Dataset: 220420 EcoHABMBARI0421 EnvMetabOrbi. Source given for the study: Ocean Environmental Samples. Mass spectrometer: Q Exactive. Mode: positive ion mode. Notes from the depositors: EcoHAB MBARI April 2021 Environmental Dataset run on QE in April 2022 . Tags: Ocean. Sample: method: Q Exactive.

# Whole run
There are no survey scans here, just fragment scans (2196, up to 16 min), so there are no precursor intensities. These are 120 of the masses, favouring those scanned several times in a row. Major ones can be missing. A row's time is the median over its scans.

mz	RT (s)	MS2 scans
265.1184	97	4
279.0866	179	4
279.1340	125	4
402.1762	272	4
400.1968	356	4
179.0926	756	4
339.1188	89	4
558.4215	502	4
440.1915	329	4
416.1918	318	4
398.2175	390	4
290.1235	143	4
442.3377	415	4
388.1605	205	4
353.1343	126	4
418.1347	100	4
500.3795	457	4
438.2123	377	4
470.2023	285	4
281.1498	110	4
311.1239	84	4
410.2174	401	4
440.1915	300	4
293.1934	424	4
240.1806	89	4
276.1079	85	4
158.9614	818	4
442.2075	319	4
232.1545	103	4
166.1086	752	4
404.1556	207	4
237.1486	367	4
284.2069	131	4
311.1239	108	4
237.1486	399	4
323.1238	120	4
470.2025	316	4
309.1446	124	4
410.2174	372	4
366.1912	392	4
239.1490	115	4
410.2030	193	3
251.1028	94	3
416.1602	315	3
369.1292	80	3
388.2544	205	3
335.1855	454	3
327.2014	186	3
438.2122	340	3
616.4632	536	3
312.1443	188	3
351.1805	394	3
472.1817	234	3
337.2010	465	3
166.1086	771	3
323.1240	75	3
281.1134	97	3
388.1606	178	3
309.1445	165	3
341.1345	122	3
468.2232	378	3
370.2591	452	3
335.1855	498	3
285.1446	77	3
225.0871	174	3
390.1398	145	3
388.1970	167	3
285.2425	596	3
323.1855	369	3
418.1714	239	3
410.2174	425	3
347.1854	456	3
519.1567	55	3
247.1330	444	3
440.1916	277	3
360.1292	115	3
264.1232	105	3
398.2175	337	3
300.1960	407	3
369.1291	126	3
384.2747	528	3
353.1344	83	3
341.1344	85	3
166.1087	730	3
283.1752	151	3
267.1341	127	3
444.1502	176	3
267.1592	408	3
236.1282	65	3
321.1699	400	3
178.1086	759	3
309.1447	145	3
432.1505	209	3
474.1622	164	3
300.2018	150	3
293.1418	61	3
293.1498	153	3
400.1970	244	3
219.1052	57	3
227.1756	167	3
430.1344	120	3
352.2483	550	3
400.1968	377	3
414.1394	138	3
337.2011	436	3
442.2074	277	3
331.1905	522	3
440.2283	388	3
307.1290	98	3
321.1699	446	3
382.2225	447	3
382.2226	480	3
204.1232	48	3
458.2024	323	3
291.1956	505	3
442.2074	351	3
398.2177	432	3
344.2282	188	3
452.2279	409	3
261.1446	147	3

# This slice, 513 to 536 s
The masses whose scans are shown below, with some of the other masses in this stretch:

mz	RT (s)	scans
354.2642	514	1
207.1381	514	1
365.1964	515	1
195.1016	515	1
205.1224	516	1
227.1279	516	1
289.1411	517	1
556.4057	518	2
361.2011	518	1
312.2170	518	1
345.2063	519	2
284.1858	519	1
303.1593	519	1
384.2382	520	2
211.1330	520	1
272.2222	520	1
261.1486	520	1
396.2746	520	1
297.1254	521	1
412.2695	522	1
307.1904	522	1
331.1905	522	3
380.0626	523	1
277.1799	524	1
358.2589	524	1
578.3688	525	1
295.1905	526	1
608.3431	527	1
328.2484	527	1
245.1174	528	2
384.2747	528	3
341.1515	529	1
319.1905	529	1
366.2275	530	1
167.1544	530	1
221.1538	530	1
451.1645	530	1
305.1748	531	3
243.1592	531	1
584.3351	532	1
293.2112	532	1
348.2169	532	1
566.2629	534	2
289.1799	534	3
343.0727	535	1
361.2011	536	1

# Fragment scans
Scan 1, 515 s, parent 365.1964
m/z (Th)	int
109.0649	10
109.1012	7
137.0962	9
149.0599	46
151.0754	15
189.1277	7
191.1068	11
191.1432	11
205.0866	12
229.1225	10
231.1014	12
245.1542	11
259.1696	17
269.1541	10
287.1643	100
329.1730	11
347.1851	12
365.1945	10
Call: C20H29O6+; most likely C20H28O6 as [M+H]+. No structure assigned. (p = 0.95).
Peak formulas, by exact mass: 109.0649: C7H9O+ | 109.1012: C8H13+ | 137.0962: C9H13O+ | 149.0599: C9H9O2+ | 151.0754: C9H11O2+ | 189.1277: C13H17O+ | 191.1068: C12H15O2+ | 191.1432: C13H19O+ | 205.0866: C12H13O3+ | 229.1225: C15H17O2+ | 231.1014: C14H15O3+ | 245.1542: C16H21O2+ | 259.1696: C17H23O2+ | 269.1541: C18H21O2+ | 287.1643: C18H23O3+ (loss of C2H6O3) | 347.1851: C20H27O5+ (loss of H2O) | 365.1945: precursor
Structure candidates for C20H28O6 [M+H]+, most likely first: CC(=O)OC1CCC(C)(C)C2(O)C(O)C3C(=O)C4=C(CC3CC12)OCC4 (0.10) | COC(=O)C1(C)CCCC2(C)C1CCC1(O)OC12CCC1=CCOC1=O (0.04) | not listed (0.86)

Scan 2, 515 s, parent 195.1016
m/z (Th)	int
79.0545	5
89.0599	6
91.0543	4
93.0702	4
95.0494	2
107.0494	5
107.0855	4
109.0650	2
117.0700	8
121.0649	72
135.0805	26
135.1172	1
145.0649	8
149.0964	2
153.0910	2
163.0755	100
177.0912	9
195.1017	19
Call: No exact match. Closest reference: Vanylglycol, COc1cc(C(O)CO)ccc1O ([M+H-H2O]+ 167.0703), shifted by +28.0313 (+C2H4). 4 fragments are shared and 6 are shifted. That gives C11H15O3+. The link is tentative.
Peak formulas, by exact mass: 79.0545: C6H7+ | 91.0543: C7H7+ | 95.0494: C6H7O+ | 107.0494: C7H7O+ (loss of C4H8O2) | 107.0855: C8H11+ (loss of C3H4O3) | 121.0649: C8H9O+ (loss of C3H6O2) | 135.0805: C9H11O+ (loss of C2H4O2) | 149.0964: C10H13O+ (loss of CH2O2) | 153.0910: C9H13O2+ (loss of C2H2O) | 163.0755: C10H11O2+ (loss of CH4O) | 177.0912: C11H13O2+ (loss of H2O) | 195.1017: precursor

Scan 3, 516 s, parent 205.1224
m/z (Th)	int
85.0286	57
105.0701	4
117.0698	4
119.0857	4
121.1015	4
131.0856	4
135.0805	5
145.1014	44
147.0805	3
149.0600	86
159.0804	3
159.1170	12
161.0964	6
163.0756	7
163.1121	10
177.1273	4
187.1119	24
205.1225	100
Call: Composition C13H17O2+; not identified further. (p = 1.00).
Peak formulas, by exact mass: 85.0286: C4H5O2+ | 105.0701: C8H9+ | 117.0698: C9H9+ (loss of C4H8O2) | 119.0857: C9H11+ (loss of C4H6O2) | 121.1015: C9H13+ (loss of C4H4O2) | 131.0856: C10H11+ (loss of C3H6O2) | 135.0805: C9H11O+ (loss of C4H6O) | 145.1014: C11H13+ (loss of C2H4O2) | 149.0600: C9H9O2+ (loss of C4H8) | 159.1170: C12H15+ (loss of CH2O2) | 161.0964: C11H13O+ (loss of C2H4O) | 163.0756: C10H11O2+ (loss of C3H6) | 163.1121: C11H15O+ (loss of C2H2O) | 177.1273: C12H17O+ (loss of CO) | 187.1119: C13H15O+ (loss of H2O) | 205.1225: precursor

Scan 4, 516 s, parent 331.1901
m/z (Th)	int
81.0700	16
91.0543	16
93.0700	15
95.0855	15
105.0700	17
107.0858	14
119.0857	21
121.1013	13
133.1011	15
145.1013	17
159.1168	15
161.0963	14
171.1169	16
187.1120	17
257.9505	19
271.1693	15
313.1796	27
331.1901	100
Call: Composition C20H27O4+; not identified further. (p = 1.00).
Peak formulas, by exact mass: 81.0700: C6H9+ | 91.0543: C7H7+ | 93.0700: C7H9+ | 95.0855: C7H11+ | 105.0700: C8H9+ | 107.0858: C8H11+ | 119.0857: C9H11+ | 121.1013: C9H13+ | 133.1011: C10H13+ | 145.1013: C11H13+ | 159.1168: C12H15+ | 161.0963: C11H13O+ | 171.1169: C13H15+ | 187.1120: C13H15O+ | 271.1693: C18H23O2+ (loss of C2H4O2) | 313.1796: C20H25O3+ (loss of H2O) | 331.1901: precursor

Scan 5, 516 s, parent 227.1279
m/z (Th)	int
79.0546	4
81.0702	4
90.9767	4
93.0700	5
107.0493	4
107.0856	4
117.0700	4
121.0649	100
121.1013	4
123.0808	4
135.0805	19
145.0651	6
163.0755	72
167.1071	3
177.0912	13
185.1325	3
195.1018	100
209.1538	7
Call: C12H19O4+; most likely C12H18O4 as [M+H]+. No structure assigned. (p = 0.96).
Peak formulas, by exact mass: 93.0700: C7H9+ | 107.0493: C7H7O+ | 107.0856: C8H11+ | 121.0649: C8H9O+ | 121.1013: C9H13+ | 135.0805: C9H11O+ (loss of C3H8O3) | 145.0651: C10H9O+ | 163.0755: C10H11O2+ | 177.0912: C11H13O2+ | 195.1018: C11H15O3+ (loss of CH4O)

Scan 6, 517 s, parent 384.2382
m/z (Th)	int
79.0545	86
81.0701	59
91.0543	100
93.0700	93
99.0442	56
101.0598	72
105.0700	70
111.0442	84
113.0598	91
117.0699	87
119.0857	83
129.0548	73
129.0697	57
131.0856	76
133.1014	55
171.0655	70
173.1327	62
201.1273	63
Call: C20H34NO6+; most likely C20H30O6 as [M+NH4]+. No structure assigned. (p = 0.99).
Peak formulas, by exact mass: 79.0545: C6H7+ | 81.0701: C6H9+ | 91.0543: C7H7+ | 93.0700: C7H9+ | 99.0442: C5H7O2+ | 101.0598: C5H9O2+ | 105.0700: C8H9+ | 111.0442: C6H7O2+ | 113.0598: C6H9O2+ | 117.0699: C9H9+ | 119.0857: C9H11+ | 129.0548: C6H9O3+ | 129.0697: C10H9+ | 131.0856: C10H11+ | 133.1014: C10H13+ | 171.0655: C8H11O4+ | 173.1327: C13H17+ | 201.1273: C14H17O+

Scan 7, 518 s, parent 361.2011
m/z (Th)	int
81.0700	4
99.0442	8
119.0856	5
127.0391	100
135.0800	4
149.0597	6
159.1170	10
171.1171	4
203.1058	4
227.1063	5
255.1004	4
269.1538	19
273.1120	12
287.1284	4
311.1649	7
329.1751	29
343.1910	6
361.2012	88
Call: Composition C21H29O5+; not identified further. (p = 1.00).
Peak formulas, by exact mass: 81.0700: C6H9+ | 99.0442: C5H7O2+ | 119.0856: C9H11+ | 127.0391: C6H7O3+ | 135.0800: C9H11O+ | 149.0597: C9H9O2+ | 159.1170: C12H15+ | 171.1171: C13H15+ | 227.1063: C15H15O2+ | 269.1538: C18H21O2+ (loss of C3H8O3) | 273.1120: C16H17O4+ (loss of C5H12O) | 311.1649: C20H23O3+ | 329.1751: C20H25O4+ (loss of CH4O) | 343.1910: C21H27O4+ (loss of H2O) | 361.2012: precursor

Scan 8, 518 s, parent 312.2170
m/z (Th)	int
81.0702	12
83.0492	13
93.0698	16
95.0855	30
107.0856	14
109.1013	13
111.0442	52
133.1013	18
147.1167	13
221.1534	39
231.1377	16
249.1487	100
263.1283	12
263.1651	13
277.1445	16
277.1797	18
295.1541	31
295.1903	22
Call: C17H30NO4+; most likely C17H26O4 as [M+NH4]+. No structure assigned. (p = 0.86).
Peak formulas, by exact mass: 81.0702: C6H9+ | 83.0492: C5H7O+ | 93.0698: C7H9+ | 95.0855: C7H11+ | 107.0856: C8H11+ | 109.1013: C8H13+ | 111.0442: C6H7O2+ | 133.1013: C10H13+ | 147.1167: C11H15+ | 221.1534: C14H21O2+ (loss of C3H9NO2) | 231.1377: C15H19O2+ | 249.1487: C15H21O3+ | 263.1651: C16H23O3+ | 277.1797: C17H25O3+ (loss of H2O + NH3) | 295.1903: C17H27O4+ (loss of NH3)

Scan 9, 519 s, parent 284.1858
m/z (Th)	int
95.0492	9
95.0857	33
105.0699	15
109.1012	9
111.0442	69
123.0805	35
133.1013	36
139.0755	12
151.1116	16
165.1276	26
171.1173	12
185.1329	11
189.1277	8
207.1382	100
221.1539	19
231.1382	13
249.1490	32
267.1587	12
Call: Composition C15H26NO4+; not identified further. (p = 1.00).
Peak formulas, by exact mass: 95.0492: C6H7O+ | 95.0857: C7H11+ | 105.0699: C8H9+ | 109.1012: C8H13+ | 111.0442: C6H7O2+ | 123.0805: C8H11O+ | 133.1013: C10H13+ | 139.0755: C8H11O2+ | 151.1116: C10H15O+ | 165.1276: C11H17O+ | 171.1173: C13H15+ | 185.1329: C14H17+ | 189.1277: C13H17O+ | 207.1382: C13H19O2+ (loss of C2H7NO2) | 221.1539: C14H21O2+ (loss of CH5NO2) | 231.1382: C15H19O2+ (loss of 2 H2O + NH3) | 249.1490: C15H21O3+ (loss of H2O + NH3) | 267.1587: C15H23O4+ (loss of NH3)

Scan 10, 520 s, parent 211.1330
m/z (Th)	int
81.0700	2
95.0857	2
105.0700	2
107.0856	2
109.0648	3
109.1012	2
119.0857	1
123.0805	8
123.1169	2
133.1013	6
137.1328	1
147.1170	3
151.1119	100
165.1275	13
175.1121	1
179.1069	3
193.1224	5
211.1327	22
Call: C12H19O3+; most likely C12H18O3 as [M+H]+. No structure assigned. (p = 0.92).
Peak formulas, by exact mass: 123.0805: C8H11O+ (loss of C4H8O2) | 133.1013: C10H13+ (loss of C2H6O3) | 151.1119: C10H15O+ (loss of C2H4O2) | 165.1275: C11H17O+ (loss of CH2O2) | 193.1224: C12H17O2+ (loss of H2O) | 211.1327: precursor
Structure candidates for C12H18O3 [M+H]+, most likely first: Jasmonic acid, CCC=CCC1C(=O)CCC1CC(=O)O (0.21) | CCCc1oc(CCC(=O)O)c(C)c1C (in silico) (0.09) | not listed (0.70)

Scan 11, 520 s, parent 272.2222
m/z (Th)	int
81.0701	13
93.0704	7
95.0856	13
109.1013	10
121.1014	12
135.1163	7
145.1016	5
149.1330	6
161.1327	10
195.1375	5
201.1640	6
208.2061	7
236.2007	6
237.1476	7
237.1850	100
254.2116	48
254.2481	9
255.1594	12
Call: Composition C15H30NO3+; not identified further. (p = 1.00).
Peak formulas, by exact mass: 81.0701: C6H9+ | 93.0704: C7H9+ | 95.0856: C7H11+ | 109.1013: C8H13+ | 121.1014: C9H13+ | 135.1163: C10H15+ | 145.1016: C11H13+ | 149.1330: C11H17+ | 161.1327: C12H17+ | 195.1375: C12H19O2+ | 201.1640: C15H21+ | 208.2061: C14H26N+ (loss of CH2O2 + H2O) | 236.2007: C15H26NO+ (loss of 2 H2O) | 237.1850: C15H25O2+ (loss of H2O + NH3) | 254.2116: C15H28NO2+ (loss of H2O)

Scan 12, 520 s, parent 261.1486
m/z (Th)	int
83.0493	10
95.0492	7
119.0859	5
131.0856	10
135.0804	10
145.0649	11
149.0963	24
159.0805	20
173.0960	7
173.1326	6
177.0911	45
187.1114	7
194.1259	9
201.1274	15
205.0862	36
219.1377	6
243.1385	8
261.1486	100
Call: Composition C16H21O3+; not identified further. (p = 1.00).
Peak formulas, by exact mass: 83.0493: C5H7O+ | 95.0492: C6H7O+ | 119.0859: C9H11+ | 131.0856: C10H11+ | 135.0804: C9H11O+ | 145.0649: C10H9O+ | 149.0963: C10H13O+ | 159.0805: C11H11O+ | 173.0960: C12H13O+ (loss of C4H8O2) | 173.1326: C13H17+ (loss of C3H4O3) | 177.0911: C11H13O2+ (loss of C5H8O) | 187.1114: C13H15O+ (loss of C3H6O2) | 201.1274: C14H17O+ (loss of C2H4O2) | 205.0862: C12H13O3+ (loss of C4H8) | 219.1377: C14H19O2+ (loss of C2H2O) | 243.1385: C16H19O2+ (loss of H2O) | 261.1486: precursor

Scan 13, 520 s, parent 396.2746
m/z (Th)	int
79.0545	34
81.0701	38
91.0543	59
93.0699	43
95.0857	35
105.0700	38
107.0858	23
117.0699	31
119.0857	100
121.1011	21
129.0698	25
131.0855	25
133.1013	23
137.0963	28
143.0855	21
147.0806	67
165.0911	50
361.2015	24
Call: C22H38NO5+; most likely C22H34O5 as [M+NH4]+. No structure assigned. (p = 0.83).
Peak formulas, by exact mass: 79.0545: C6H7+ | 81.0701: C6H9+ | 91.0543: C7H7+ | 93.0699: C7H9+ | 95.0857: C7H11+ | 105.0700: C8H9+ | 107.0858: C8H11+ | 117.0699: C9H9+ | 119.0857: C9H11+ | 121.1011: C9H13+ | 129.0698: C10H9+ | 131.0855: C10H11+ | 133.1013: C10H13+ | 137.0963: C9H13O+ | 143.0855: C11H11+ | 147.0806: C10H11O+ | 165.0911: C10H13O2+

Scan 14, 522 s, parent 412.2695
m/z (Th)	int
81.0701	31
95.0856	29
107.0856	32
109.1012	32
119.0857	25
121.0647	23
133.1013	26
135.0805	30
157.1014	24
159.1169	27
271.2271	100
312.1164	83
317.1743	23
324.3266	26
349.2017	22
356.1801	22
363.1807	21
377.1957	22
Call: C22H38NO6+; most likely C22H34O6 as [M+NH4]+. No structure assigned. (p = 0.95).
Peak formulas, by exact mass: 81.0701: C6H9+ | 95.0856: C7H11+ | 107.0856: C8H11+ | 109.1012: C8H13+ | 119.0857: C9H11+ | 121.0647: C8H9O+ | 133.1013: C10H13+ | 135.0805: C9H11O+ | 157.1014: C12H13+ | 159.1169: C12H15+ | 271.2271: C16H31O3+ | 317.1743: C19H25O4+ | 349.2017: C20H29O5+

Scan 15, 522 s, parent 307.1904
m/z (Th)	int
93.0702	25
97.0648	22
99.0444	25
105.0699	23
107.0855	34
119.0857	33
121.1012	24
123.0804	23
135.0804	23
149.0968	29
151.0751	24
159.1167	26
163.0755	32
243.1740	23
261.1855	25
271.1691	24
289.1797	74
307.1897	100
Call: Composition C18H27O4+; not identified further. (p = 1.00).
Peak formulas, by exact mass: 93.0702: C7H9+ | 97.0648: C6H9O+ | 99.0444: C5H7O2+ | 105.0699: C8H9+ | 107.0855: C8H11+ | 119.0857: C9H11+ | 121.1012: C9H13+ | 123.0804: C8H11O+ | 135.0804: C9H11O+ | 149.0968: C10H13O+ | 151.0751: C9H11O2+ | 159.1167: C12H15+ | 163.0755: C10H11O2+ | 243.1740: C17H23O+ (loss of CH2O2 + H2O) | 261.1855: C17H25O2+ (loss of CH2O2) | 271.1691: C18H23O2+ (loss of 2 H2O) | 289.1797: C18H25O3+ (loss of H2O) | 307.1897: precursor

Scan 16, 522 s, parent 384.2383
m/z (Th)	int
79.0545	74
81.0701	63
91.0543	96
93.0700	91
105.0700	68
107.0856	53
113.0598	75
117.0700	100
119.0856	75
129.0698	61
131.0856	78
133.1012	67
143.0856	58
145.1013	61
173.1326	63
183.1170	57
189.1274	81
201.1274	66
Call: C20H34NO6+; most likely C20H30O6 as [M+NH4]+. No structure assigned. (p = 0.99).
Peak formulas, by exact mass: 79.0545: C6H7+ | 81.0701: C6H9+ | 91.0543: C7H7+ | 93.0700: C7H9+ | 105.0700: C8H9+ | 107.0856: C8H11+ | 113.0598: C6H9O2+ | 117.0700: C9H9+ | 119.0856: C9H11+ | 129.0698: C10H9+ | 131.0856: C10H11+ | 133.1012: C10H13+ | 143.0856: C11H11+ | 145.1013: C11H13+ | 173.1326: C13H17+ | 183.1170: C14H15+ | 189.1274: C13H17O+ | 201.1274: C14H17O+

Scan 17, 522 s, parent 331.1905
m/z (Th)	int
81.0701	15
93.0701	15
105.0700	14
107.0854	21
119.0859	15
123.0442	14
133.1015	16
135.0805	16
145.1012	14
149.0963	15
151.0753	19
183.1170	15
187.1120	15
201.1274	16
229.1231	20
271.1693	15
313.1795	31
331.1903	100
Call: Composition C20H27O4+; not identified further. (p = 1.00).
Peak formulas, by exact mass: 81.0701: C6H9+ | 93.0701: C7H9+ | 105.0700: C8H9+ | 107.0854: C8H11+ | 119.0859: C9H11+ | 123.0442: C7H7O2+ | 133.1015: C10H13+ | 135.0805: C9H11O+ | 145.1012: C11H13+ | 149.0963: C10H13O+ | 151.0753: C9H11O2+ | 183.1170: C14H15+ | 187.1120: C13H15O+ | 201.1274: C14H17O+ | 229.1231: C15H17O2+ | 271.1693: C18H23O2+ (loss of C2H4O2) | 313.1795: C20H25O3+ (loss of H2O) | 331.1903: precursor

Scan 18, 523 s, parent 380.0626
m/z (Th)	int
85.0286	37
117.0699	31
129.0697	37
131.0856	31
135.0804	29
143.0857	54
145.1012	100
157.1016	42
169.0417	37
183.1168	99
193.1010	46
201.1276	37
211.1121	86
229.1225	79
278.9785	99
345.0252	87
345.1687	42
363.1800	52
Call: Mass differences fit H2O + NH3 to 345.0252. Low-mass fragments fit 157.1016 C12H13+, 145.1012 C11H13+, 143.0857 C11H11+, 135.0804 C9H11O+, 131.0856 C10H11+, 129.0697 C10H9+, 117.0699 C9H9+, 85.0286 C4H5O2+. Tentative formulas, best first: C19H17Cl2FNO2+, score 0.18.

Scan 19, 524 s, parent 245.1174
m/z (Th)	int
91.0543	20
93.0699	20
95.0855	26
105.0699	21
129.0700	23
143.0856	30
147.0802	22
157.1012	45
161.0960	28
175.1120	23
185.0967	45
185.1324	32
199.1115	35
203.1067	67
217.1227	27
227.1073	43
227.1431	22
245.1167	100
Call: Composition C15H17O3+; not identified further. (p = 1.00).
Peak formulas, by exact mass: 91.0543: C7H7+ | 93.0699: C7H9+ | 95.0855: C7H11+ | 105.0699: C8H9+ | 129.0700: C10H9+ | 143.0856: C11H11+ | 147.0802: C10H11O+ (loss of C5H6O2) | 157.1012: C12H13+ (loss of C3H4O3) | 161.0960: C11H13O+ (loss of C4H4O2) | 175.1120: C12H15O+ (loss of C3H2O2) | 185.0967: C13H13O+ (loss of C2H4O2) | 199.1115: C14H15O+ (loss of CH2O2) | 203.1067: C13H15O2+ (loss of C2H2O) | 217.1227: C14H17O2+ (loss of CO) | 227.1073: C15H15O2+ (loss of H2O) | 245.1167: precursor

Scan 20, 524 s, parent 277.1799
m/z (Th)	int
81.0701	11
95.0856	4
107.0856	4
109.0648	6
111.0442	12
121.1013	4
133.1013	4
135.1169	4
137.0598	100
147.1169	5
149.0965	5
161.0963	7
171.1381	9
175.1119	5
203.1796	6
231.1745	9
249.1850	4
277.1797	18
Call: Composition C17H25O3+; not identified further. (p = 1.00).
Peak formulas, by exact mass: 81.0701: C6H9+ | 95.0856: C7H11+ | 107.0856: C8H11+ | 109.0648: C7H9O+ | 111.0442: C6H7O2+ | 135.1169: C10H15+ | 137.0598: C8H9O2+ | 147.1169: C11H15+ | 149.0965: C10H13O+ | 161.0963: C11H13O+ | 171.1381: C10H19O2+ | 175.1119: C12H15O+ | 203.1796: C15H23+ (loss of C2H2O3) | 231.1745: C16H23O+ (loss of CH2O2) | 249.1850: C16H25O2+ (loss of CO) | 277.1797: precursor

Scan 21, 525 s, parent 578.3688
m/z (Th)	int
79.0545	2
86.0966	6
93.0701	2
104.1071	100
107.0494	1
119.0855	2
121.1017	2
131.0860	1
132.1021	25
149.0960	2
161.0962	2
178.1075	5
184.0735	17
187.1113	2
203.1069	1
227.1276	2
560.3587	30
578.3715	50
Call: Tentative composition C32H52NO8+. (p = 0.52).
Peak formulas, by exact mass: 86.0966: C5H12N+ | 104.1071: C5H14NO+ | 132.1021: C6H14NO2+ | 178.1075: C7H16NO4+ | 560.3587: C32H50NO7+ (loss of H2O) | 578.3715: precursor

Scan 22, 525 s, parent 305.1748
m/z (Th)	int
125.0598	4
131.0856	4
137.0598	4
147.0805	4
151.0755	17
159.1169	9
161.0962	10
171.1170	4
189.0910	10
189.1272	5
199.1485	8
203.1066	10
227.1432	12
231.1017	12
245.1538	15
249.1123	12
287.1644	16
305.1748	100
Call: Composition C18H25O4+; not identified further. (p = 1.00).
Peak formulas, by exact mass: 125.0598: C7H9O2+ | 131.0856: C10H11+ | 137.0598: C8H9O2+ | 147.0805: C10H11O+ | 151.0755: C9H11O2+ | 159.1169: C12H15+ | 161.0962: C11H13O+ | 171.1170: C13H15+ | 189.0910: C12H13O2+ | 189.1272: C13H17O+ | 199.1485: C15H19+ | 203.1066: C13H15O2+ | 227.1432: C16H19O+ (loss of C2H6O3) | 231.1017: C14H15O3+ (loss of C4H10O) | 245.1538: C16H21O2+ (loss of C2H4O2) | 249.1123: C14H17O4+ (loss of C4H8) | 287.1644: C18H23O3+ (loss of H2O) | 305.1748: precursor

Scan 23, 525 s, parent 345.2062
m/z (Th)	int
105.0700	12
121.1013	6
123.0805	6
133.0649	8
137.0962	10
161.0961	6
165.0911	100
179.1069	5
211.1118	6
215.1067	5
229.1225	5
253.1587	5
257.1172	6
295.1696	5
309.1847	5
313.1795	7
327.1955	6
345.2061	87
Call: Composition C21H29O4+; not identified further. (p = 1.00).
Peak formulas, by exact mass: 105.0700: C8H9+ | 121.1013: C9H13+ | 123.0805: C8H11O+ | 133.0649: C9H9O+ | 137.0962: C9H13O+ | 161.0961: C11H13O+ | 165.0911: C10H13O2+ | 179.1069: C11H15O2+ | 211.1118: C15H15O+ | 215.1067: C14H15O2+ | 229.1225: C15H17O2+ | 253.1587: C18H21O+ (loss of C3H8O3) | 257.1172: C16H17O3+ (loss of C5H12O) | 295.1696: C20H23O2+ | 309.1847: C21H25O2+ (loss of 2 H2O) | 313.1795: C20H25O3+ (loss of CH4O) | 327.1955: C21H27O3+ (loss of H2O) | 345.2061: precursor

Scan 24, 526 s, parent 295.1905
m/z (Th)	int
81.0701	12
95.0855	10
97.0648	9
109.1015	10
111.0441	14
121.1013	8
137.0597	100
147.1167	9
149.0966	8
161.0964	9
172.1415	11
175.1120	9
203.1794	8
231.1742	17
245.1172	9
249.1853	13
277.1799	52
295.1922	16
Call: Composition C17H27O4+; not identified further. (p = 0.99).
Peak formulas, by exact mass: 81.0701: C6H9+ | 95.0855: C7H11+ | 97.0648: C6H9O+ | 109.1015: C8H13+ | 111.0441: C6H7O2+ | 121.1013: C9H13+ | 137.0597: C8H9O2+ | 147.1167: C11H15+ | 149.0966: C10H13O+ | 161.0964: C11H13O+ | 175.1120: C12H15O+ | 203.1794: C15H23+ (loss of C2H4O4) | 231.1742: C16H23O+ (loss of CH2O2 + H2O) | 249.1853: C16H25O2+ (loss of CH2O2) | 277.1799: C17H25O3+ (loss of H2O) | 295.1922: precursor

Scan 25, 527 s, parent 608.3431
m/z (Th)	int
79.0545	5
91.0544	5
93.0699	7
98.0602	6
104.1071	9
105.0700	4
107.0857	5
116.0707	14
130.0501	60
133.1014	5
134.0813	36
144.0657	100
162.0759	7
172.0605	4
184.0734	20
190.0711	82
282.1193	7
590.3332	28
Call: Level 4: C32H50NO10+.
Peak formulas, by exact mass: 79.0545: C6H7+ | 91.0544: C7H7+ | 93.0699: C7H9+ | 98.0602: C5H8NO+ | 104.1071: C5H14NO+ | 105.0700: C8H9+ | 107.0857: C8H11+ | 116.0707: C5H10NO2+ | 130.0501: C5H8NO3+ | 133.1014: C10H13+ | 134.0813: C5H12NO3+ | 144.0657: C6H10NO3+ | 162.0759: C6H12NO4+ | 172.0605: C7H10NO4+ | 190.0711: C7H12NO5+ | 282.1193: C10H20NO8+ | 590.3332: C32H48NO9+ (loss of H2O)

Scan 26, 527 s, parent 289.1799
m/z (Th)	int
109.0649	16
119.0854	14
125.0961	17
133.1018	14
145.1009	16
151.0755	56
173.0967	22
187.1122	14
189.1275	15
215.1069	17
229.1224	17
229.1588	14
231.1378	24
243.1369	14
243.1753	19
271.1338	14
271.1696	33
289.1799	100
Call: Composition C18H25O3+; not identified further. (p = 1.00).
Peak formulas, by exact mass: 109.0649: C7H9O+ | 119.0854: C9H11+ | 125.0961: C8H13O+ | 133.1018: C10H13+ | 145.1009: C11H13+ | 151.0755: C9H11O2+ | 173.0967: C12H13O+ | 187.1122: C13H15O+ | 189.1275: C13H17O+ | 215.1069: C14H15O2+ (loss of C4H10O) | 229.1224: C15H17O2+ (loss of C3H8O) | 229.1588: C16H21O+ (loss of C2H4O2) | 231.1378: C15H19O2+ (loss of C3H6O) | 243.1753: C17H23O+ (loss of CH2O2) | 271.1696: C18H23O2+ (loss of H2O) | 289.1799: precursor

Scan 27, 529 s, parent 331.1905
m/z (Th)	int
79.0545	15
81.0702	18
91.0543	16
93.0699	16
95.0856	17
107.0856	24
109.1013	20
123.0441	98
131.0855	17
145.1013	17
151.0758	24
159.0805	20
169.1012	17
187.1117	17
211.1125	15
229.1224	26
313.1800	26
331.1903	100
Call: Composition C20H27O4+; not identified further. (p = 1.00).
Peak formulas, by exact mass: 79.0545: C6H7+ | 81.0702: C6H9+ | 91.0543: C7H7+ | 93.0699: C7H9+ | 95.0856: C7H11+ | 107.0856: C8H11+ | 109.1013: C8H13+ | 123.0441: C7H7O2+ | 131.0855: C10H11+ | 145.1013: C11H13+ | 151.0758: C9H11O2+ | 159.0805: C11H11O+ | 169.1012: C13H13+ | 187.1117: C13H15O+ | 211.1125: C15H15O+ | 229.1224: C15H17O2+ | 313.1800: C20H25O3+ (loss of H2O) | 331.1903: precursor

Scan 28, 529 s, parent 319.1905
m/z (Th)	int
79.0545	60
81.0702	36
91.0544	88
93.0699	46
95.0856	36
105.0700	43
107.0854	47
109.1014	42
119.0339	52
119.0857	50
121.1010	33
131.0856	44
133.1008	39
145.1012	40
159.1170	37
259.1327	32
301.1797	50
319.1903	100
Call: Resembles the [M+H-H2O]+ spectrum of FA 18:4+1O (CCC=CCC1C(=O)C=CC1CCCCCCCC(=O)O, m/z 275.2006); the precursor differs by +CO2. 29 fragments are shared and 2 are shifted. That gives C19H27O4+. The formula is firmer than the structure.
Peak formulas, by exact mass: 79.0545: C6H7+ | 81.0702: C6H9+ | 91.0544: C7H7+ | 93.0699: C7H9+ | 95.0856: C7H11+ | 105.0700: C8H9+ | 107.0854: C8H11+ | 109.1014: C8H13+ | 119.0857: C9H11+ | 121.1010: C9H13+ | 131.0856: C10H11+ | 133.1008: C10H13+ | 145.1012: C11H13+ | 159.1170: C12H15+ | 301.1797: C19H25O3+ (loss of H2O) | 319.1903: precursor

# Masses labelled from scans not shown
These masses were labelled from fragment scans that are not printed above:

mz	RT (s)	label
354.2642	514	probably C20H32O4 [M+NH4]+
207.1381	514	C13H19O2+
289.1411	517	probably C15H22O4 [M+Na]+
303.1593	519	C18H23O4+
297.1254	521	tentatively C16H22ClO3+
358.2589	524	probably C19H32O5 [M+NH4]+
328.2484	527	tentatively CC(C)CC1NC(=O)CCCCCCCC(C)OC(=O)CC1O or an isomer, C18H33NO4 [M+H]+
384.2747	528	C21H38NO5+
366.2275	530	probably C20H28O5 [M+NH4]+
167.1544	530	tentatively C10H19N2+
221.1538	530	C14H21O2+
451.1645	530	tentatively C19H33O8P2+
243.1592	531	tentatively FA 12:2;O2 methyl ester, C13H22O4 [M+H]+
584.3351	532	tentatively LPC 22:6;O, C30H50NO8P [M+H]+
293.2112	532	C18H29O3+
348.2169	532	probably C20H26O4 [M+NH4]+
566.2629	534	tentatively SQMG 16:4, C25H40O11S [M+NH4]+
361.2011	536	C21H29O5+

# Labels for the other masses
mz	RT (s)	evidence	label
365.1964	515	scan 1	probably C20H28O6 [M+H]+
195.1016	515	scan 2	C11H15O3+
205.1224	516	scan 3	C13H17O2+
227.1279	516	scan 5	probably C12H18O4 [M+H]+
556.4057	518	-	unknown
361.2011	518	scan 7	C21H29O5+
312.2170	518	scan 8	probably C17H26O4 [M+NH4]+
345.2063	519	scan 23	C21H29O4+
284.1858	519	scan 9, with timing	probably [M+NH4]+ of the molecule that gives 289.1411 (C15H22O4)
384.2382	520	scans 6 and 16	probably C20H30O6 [M+NH4]+
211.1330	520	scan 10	probably C12H18O3 [M+H]+
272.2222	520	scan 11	C15H30NO3+
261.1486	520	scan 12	C16H21O3+
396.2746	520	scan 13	probably C22H34O5 [M+NH4]+
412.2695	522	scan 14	probably C22H34O6 [M+NH4]+
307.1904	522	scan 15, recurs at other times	C18H27O4+ (perhaps background, or a peak's tail)
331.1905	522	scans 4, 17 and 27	C20H27O4+
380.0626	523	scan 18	unknown
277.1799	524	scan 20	C17H25O3+
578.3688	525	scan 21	tentatively C32H52NO8+
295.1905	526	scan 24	C17H27O4+
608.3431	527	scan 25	C32H50NO10+
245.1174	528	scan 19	C15H17O3+
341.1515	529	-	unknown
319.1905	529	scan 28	C19H27O4+
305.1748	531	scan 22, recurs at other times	C18H25O4+ (perhaps background, or a peak's tail)
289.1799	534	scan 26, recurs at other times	C18H25O3+ (perhaps background, or a peak's tail)
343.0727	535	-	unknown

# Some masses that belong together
- At 517 s, 2 masses probably come from one molecule, C15H22O4: 289.1411 [M+Na]+ and 284.1858 [M+NH4]+.